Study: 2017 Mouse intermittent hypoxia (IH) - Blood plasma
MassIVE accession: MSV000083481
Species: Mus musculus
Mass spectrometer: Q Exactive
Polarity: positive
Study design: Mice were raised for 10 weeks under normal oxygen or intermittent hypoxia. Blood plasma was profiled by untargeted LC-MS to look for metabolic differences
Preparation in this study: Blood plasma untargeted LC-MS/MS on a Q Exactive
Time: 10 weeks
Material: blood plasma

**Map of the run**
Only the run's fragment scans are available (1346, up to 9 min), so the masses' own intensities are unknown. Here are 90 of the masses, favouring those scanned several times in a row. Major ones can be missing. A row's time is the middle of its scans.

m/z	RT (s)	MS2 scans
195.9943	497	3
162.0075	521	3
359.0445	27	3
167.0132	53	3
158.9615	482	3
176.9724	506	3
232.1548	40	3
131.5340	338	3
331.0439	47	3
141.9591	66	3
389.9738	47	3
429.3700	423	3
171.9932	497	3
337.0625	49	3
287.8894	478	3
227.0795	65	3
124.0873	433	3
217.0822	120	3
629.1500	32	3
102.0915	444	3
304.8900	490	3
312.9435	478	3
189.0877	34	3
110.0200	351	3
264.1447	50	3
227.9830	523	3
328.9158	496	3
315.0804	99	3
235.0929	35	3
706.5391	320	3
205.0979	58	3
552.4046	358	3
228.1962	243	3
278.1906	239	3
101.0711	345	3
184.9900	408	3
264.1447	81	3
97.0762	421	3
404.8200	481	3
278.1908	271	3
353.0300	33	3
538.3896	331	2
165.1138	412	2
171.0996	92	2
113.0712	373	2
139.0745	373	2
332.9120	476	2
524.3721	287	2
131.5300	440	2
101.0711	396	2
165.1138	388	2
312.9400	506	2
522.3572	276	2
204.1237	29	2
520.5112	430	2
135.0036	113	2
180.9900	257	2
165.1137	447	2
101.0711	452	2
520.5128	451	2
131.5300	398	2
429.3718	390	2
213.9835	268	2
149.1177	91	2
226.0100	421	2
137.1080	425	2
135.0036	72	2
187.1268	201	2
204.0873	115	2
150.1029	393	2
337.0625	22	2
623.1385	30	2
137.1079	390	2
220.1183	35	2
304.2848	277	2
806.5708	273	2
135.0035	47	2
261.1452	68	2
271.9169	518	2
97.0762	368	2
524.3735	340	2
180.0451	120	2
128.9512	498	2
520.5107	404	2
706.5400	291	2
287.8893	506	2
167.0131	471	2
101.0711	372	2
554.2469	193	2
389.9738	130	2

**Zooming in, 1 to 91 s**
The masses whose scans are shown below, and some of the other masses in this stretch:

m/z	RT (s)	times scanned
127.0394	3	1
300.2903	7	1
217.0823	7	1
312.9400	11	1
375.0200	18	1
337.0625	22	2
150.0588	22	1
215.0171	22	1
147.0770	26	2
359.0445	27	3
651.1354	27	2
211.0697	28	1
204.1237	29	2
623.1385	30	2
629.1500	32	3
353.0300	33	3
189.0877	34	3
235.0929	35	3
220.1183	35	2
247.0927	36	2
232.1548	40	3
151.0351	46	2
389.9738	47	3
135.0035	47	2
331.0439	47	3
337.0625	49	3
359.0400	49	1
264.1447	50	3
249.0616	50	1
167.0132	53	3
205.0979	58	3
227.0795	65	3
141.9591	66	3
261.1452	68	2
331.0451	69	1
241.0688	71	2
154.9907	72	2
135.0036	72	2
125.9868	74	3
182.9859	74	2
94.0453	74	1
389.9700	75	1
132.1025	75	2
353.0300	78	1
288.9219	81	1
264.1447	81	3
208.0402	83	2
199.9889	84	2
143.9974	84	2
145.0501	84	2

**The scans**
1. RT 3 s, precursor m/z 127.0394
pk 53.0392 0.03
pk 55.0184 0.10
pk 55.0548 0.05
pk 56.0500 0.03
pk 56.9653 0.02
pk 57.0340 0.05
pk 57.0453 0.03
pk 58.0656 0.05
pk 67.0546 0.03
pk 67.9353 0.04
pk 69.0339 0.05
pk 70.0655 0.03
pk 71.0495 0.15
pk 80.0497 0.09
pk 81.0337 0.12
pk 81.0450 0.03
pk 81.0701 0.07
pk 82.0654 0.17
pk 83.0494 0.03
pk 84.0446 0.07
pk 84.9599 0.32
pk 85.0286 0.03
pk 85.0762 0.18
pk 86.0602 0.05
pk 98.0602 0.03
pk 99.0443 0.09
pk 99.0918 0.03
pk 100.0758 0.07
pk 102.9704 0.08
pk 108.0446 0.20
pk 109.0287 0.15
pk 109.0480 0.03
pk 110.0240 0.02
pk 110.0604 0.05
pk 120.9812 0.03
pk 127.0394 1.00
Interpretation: Tentative composition C6H7O3+.

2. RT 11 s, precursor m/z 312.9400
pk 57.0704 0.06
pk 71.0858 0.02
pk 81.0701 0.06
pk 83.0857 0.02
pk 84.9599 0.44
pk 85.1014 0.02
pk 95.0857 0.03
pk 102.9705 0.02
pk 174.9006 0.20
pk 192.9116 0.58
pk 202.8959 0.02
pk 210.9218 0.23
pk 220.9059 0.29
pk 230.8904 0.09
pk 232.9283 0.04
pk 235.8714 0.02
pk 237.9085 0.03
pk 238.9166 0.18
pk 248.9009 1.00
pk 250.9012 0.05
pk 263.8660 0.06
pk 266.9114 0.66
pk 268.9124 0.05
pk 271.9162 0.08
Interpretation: Likely inorganic or metal-containing ion.

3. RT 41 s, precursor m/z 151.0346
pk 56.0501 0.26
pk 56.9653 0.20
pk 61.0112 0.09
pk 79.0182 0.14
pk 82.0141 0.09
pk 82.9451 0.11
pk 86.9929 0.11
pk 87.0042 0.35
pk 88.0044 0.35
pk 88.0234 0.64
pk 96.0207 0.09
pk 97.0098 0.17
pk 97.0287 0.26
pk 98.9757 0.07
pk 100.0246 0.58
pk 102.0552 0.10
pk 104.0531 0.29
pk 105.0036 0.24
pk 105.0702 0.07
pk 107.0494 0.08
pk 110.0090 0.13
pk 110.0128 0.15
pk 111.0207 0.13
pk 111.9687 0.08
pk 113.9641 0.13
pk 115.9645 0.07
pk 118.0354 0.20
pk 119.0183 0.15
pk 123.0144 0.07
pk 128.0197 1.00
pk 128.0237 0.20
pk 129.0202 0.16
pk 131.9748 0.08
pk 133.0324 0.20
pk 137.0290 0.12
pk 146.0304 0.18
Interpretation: Unknown.

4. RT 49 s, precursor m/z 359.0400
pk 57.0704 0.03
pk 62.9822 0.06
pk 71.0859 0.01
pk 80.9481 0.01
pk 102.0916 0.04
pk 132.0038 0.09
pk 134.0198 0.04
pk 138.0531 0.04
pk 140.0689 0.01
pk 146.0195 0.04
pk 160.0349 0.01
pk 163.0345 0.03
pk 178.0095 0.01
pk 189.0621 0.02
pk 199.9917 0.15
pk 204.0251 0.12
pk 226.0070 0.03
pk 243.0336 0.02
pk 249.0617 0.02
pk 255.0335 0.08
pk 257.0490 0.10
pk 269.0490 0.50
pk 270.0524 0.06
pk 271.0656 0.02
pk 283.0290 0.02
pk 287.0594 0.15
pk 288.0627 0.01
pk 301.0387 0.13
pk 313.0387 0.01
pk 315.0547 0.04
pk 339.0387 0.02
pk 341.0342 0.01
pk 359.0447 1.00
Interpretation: Small ions: 102.0916 C5H12NO+, 57.0704 C4H9+.

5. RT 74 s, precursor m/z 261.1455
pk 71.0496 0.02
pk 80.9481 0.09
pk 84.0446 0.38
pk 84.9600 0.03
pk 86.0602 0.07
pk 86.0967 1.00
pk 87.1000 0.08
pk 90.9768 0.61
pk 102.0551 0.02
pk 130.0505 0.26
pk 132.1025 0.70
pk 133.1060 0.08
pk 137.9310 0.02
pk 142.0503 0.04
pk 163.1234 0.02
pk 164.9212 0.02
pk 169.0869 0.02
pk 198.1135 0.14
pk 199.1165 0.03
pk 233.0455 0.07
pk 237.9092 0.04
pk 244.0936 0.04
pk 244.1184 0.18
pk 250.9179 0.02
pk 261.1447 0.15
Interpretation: [M+H]+ of C11H20N2O5; a weak lead is gamma-Glutamylleucine, CC(C)CC(NC(=O)CCC(N)C(=O)O)C(=O)O or something close to it.
Peaks:
  261.1447 = precursor
  244.1184 = C11H18NO5+ loss of NH3
  198.1135 = C10H16NO3+ loss of CH5NO2
  132.1025 = C6H14NO2+ loss of C5H7NO3
  130.0505 = C5H8NO3+ loss of C6H13NO2
  86.0967 = C5H12N+ loss of C6H9NO5
  86.0602 = C4H8NO+ loss of C7H13NO4
  84.0446 = C4H6NO+ loss of C7H15NO4

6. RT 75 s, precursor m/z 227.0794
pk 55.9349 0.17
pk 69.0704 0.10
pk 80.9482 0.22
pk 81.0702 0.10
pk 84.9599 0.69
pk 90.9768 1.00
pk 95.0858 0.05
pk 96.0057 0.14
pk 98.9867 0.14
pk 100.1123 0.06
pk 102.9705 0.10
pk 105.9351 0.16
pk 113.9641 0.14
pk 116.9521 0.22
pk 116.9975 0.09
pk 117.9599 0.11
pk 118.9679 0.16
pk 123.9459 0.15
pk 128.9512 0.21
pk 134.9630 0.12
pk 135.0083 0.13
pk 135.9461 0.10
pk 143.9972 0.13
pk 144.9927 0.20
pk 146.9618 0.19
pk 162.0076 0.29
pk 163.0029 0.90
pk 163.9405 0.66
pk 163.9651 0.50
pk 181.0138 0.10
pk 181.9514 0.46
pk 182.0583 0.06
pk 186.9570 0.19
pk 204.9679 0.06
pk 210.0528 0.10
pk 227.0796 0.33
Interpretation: The ion is C11H12N2NaO2+. Much of the strong signal is not assigned to this ion.

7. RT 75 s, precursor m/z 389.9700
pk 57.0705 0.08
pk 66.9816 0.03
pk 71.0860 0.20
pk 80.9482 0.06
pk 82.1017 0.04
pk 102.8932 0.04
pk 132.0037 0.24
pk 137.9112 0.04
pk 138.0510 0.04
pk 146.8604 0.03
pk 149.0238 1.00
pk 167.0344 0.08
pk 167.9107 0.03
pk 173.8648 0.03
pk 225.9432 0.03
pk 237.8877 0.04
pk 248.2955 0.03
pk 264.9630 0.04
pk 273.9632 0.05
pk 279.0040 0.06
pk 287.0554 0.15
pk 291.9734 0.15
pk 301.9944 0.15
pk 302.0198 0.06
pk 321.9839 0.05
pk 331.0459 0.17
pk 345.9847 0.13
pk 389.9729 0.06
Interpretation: Small ions: 71.0860 C5H11+, 57.0705 C4H9+.

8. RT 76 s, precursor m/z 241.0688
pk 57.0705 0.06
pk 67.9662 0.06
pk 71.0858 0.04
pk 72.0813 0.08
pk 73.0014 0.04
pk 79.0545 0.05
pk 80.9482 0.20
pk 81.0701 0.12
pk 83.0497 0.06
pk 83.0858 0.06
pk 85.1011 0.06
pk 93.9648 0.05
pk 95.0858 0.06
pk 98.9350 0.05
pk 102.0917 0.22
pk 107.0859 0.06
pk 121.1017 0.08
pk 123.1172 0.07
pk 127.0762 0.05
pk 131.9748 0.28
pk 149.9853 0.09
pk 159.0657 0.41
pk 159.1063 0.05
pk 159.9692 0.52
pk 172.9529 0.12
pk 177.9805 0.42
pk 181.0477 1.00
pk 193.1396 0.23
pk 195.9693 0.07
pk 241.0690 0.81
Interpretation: Tentatively triacetin, CC(=O)OCC(COC(C)=O)OC(C)=O (C9H14O6, [M+Na]+).

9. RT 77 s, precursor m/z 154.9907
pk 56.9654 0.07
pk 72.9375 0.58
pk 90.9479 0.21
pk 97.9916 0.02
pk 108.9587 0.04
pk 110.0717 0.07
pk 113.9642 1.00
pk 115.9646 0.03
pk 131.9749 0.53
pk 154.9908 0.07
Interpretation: Likely inorganic or metal-containing ion.

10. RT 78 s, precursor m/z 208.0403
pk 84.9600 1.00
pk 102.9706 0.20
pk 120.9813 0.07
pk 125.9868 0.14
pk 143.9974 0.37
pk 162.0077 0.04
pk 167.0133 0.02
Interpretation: Probably not a sample metabolite as such: calcium adduct ion, CaC7H10N3O2+.

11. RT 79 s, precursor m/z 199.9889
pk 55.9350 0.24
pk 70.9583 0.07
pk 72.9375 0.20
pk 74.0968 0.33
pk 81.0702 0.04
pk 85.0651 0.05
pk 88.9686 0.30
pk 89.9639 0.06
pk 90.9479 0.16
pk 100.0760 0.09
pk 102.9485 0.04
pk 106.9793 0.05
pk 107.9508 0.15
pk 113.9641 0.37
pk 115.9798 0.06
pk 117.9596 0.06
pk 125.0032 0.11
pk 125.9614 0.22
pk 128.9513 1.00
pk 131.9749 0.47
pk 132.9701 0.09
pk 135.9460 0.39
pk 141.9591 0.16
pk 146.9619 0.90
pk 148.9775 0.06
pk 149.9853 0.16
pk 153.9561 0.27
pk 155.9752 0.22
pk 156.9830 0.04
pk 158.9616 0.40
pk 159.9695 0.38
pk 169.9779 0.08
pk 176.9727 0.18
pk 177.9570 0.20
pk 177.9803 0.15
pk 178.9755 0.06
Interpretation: Likely inorganic or metal-containing ion.

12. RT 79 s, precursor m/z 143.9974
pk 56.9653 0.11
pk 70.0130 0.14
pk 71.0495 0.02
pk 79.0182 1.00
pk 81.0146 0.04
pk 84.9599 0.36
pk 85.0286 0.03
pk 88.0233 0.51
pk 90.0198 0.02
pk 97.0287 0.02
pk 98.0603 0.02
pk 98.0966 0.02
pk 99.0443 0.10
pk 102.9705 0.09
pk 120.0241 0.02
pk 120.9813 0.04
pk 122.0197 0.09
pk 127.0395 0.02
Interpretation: Small ions: 79.0182 C5H3O+.

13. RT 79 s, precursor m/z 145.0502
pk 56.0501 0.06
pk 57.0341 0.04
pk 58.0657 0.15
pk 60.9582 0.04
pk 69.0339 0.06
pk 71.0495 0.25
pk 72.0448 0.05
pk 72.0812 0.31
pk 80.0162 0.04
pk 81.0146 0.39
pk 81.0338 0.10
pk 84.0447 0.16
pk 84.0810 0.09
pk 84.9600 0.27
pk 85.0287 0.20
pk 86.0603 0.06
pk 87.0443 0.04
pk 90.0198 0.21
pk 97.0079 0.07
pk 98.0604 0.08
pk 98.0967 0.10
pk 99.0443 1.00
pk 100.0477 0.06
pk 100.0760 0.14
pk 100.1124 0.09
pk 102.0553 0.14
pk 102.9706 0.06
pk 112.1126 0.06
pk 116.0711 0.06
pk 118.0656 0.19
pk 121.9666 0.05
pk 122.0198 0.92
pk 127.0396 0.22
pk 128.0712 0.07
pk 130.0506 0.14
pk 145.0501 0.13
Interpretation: The ion is C6H9O4+. Much of the strong signal is not assigned to this ion.

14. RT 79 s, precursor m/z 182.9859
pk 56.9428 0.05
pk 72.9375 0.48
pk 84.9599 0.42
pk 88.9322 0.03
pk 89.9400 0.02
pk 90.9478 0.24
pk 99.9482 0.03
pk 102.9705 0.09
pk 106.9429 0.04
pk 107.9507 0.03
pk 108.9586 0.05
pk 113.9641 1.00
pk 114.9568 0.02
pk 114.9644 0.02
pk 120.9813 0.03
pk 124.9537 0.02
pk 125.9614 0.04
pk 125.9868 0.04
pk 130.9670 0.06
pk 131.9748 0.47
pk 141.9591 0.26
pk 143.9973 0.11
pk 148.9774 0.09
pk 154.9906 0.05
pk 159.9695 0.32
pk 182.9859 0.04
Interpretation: Likely inorganic or metal-containing ion.

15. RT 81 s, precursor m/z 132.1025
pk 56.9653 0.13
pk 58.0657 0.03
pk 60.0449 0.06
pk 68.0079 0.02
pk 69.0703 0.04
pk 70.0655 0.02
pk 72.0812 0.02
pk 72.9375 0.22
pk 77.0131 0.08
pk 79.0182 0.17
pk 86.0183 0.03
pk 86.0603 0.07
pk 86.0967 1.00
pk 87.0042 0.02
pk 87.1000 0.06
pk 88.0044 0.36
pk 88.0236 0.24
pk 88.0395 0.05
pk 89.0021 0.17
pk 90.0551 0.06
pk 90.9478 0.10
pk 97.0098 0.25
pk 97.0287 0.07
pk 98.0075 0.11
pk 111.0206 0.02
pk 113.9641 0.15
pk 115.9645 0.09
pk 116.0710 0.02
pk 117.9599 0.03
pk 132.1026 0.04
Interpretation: [M+H]+ of C6H13NO2; a weak lead is Leucine, CC(C)CC(N)C(=O)O or something close to it. Much of the strong signal is not assigned to this ion.

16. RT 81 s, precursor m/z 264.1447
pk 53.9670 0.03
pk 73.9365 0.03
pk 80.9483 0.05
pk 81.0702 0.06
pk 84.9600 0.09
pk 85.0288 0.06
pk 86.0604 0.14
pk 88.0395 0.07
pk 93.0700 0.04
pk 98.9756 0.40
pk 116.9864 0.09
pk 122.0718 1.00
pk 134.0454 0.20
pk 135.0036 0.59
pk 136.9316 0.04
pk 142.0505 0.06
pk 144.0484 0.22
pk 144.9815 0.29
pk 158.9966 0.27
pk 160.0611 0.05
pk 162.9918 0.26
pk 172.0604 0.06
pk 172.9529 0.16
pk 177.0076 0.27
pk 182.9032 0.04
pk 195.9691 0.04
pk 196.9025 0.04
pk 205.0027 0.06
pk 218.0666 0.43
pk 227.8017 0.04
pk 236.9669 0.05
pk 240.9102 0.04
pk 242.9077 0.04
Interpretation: Small ions: 88.0395 C3H6NO2+, 86.0604 C4H8NO+, 85.0288 C4H5O2+, 81.0702 C6H9+.

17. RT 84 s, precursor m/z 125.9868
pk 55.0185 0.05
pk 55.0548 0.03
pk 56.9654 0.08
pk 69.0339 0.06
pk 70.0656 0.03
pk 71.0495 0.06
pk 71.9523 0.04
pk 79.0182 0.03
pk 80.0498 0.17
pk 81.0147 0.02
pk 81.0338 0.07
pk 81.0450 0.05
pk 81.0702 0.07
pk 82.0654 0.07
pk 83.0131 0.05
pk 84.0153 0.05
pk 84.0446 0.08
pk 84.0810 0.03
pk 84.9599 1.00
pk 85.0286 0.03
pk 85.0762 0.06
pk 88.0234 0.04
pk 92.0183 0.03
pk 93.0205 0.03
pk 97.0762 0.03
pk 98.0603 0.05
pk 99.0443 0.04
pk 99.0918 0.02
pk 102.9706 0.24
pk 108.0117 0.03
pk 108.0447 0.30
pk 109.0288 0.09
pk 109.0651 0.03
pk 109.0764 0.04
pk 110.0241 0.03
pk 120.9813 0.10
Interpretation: Probably not a sample metabolite as such: calcium adduct ion, CaC3H4NO2+.

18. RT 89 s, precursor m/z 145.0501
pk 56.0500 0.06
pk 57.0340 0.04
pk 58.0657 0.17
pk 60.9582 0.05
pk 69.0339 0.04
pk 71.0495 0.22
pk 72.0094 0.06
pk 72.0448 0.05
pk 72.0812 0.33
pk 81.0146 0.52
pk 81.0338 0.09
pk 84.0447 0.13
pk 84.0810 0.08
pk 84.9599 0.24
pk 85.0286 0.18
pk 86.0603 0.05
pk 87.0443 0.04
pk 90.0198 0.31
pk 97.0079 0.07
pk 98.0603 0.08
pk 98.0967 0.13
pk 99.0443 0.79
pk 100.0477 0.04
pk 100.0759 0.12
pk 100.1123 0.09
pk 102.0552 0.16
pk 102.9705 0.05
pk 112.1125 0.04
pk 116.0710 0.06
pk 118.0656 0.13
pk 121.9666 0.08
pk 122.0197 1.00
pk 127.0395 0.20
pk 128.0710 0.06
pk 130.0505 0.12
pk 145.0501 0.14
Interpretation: The ion is C6H9O4+. Much of the strong signal is not assigned to this ion.

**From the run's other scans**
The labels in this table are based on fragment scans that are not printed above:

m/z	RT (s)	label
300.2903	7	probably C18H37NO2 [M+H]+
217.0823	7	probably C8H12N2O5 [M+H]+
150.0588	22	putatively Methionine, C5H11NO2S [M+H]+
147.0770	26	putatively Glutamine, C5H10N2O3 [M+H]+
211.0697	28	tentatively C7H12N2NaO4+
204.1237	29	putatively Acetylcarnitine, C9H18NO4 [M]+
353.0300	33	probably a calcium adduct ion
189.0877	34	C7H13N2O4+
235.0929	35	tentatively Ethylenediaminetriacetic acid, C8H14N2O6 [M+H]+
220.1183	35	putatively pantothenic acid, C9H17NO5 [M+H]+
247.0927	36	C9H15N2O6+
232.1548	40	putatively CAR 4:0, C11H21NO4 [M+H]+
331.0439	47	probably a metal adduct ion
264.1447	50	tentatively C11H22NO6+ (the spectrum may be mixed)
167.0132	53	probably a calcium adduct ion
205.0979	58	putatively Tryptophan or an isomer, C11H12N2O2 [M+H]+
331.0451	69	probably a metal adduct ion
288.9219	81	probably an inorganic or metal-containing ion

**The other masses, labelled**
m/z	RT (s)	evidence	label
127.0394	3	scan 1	tentatively C6H7O3+
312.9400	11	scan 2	probably an inorganic or metal-containing ion
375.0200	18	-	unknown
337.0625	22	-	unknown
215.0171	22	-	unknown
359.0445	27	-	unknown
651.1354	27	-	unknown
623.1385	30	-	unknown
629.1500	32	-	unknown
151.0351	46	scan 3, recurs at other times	unknown (perhaps background, or a peak's tail)
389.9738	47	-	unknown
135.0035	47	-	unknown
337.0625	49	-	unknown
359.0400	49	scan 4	unknown
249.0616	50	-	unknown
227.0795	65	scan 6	probably C11H12N2NaO2+ (the spectrum may be mixed)
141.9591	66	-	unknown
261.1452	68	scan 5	tentatively gamma-Glutamylleucine or an isomer, C11H20N2O5 [M+H]+
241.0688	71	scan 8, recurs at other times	tentatively triacetin, C9H14O6 [M+Na]+ (perhaps background, or a peak's tail)
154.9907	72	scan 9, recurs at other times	probably an inorganic or metal-containing ion (perhaps background, or a peak's tail)
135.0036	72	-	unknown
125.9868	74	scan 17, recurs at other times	probably a calcium adduct ion (perhaps background, or a peak's tail)
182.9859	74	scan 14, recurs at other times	probably an inorganic or metal-containing ion (perhaps background, or a peak's tail)
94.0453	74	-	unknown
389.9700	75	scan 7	unknown
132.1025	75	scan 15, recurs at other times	tentatively Leucine or an isomer, C6H13NO2 [M+H]+ (the spectrum may be mixed) (perhaps background, or a peak's tail)
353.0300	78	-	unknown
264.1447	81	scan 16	unknown
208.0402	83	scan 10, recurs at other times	probably a calcium adduct ion (perhaps background, or a peak's tail)
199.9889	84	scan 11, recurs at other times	probably an inorganic or metal-containing ion (perhaps background, or a peak's tail)
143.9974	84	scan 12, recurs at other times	unknown (perhaps background, or a peak's tail)
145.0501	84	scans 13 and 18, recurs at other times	probably C6H9O4+ (the spectrum may be mixed) (perhaps background, or a peak's tail)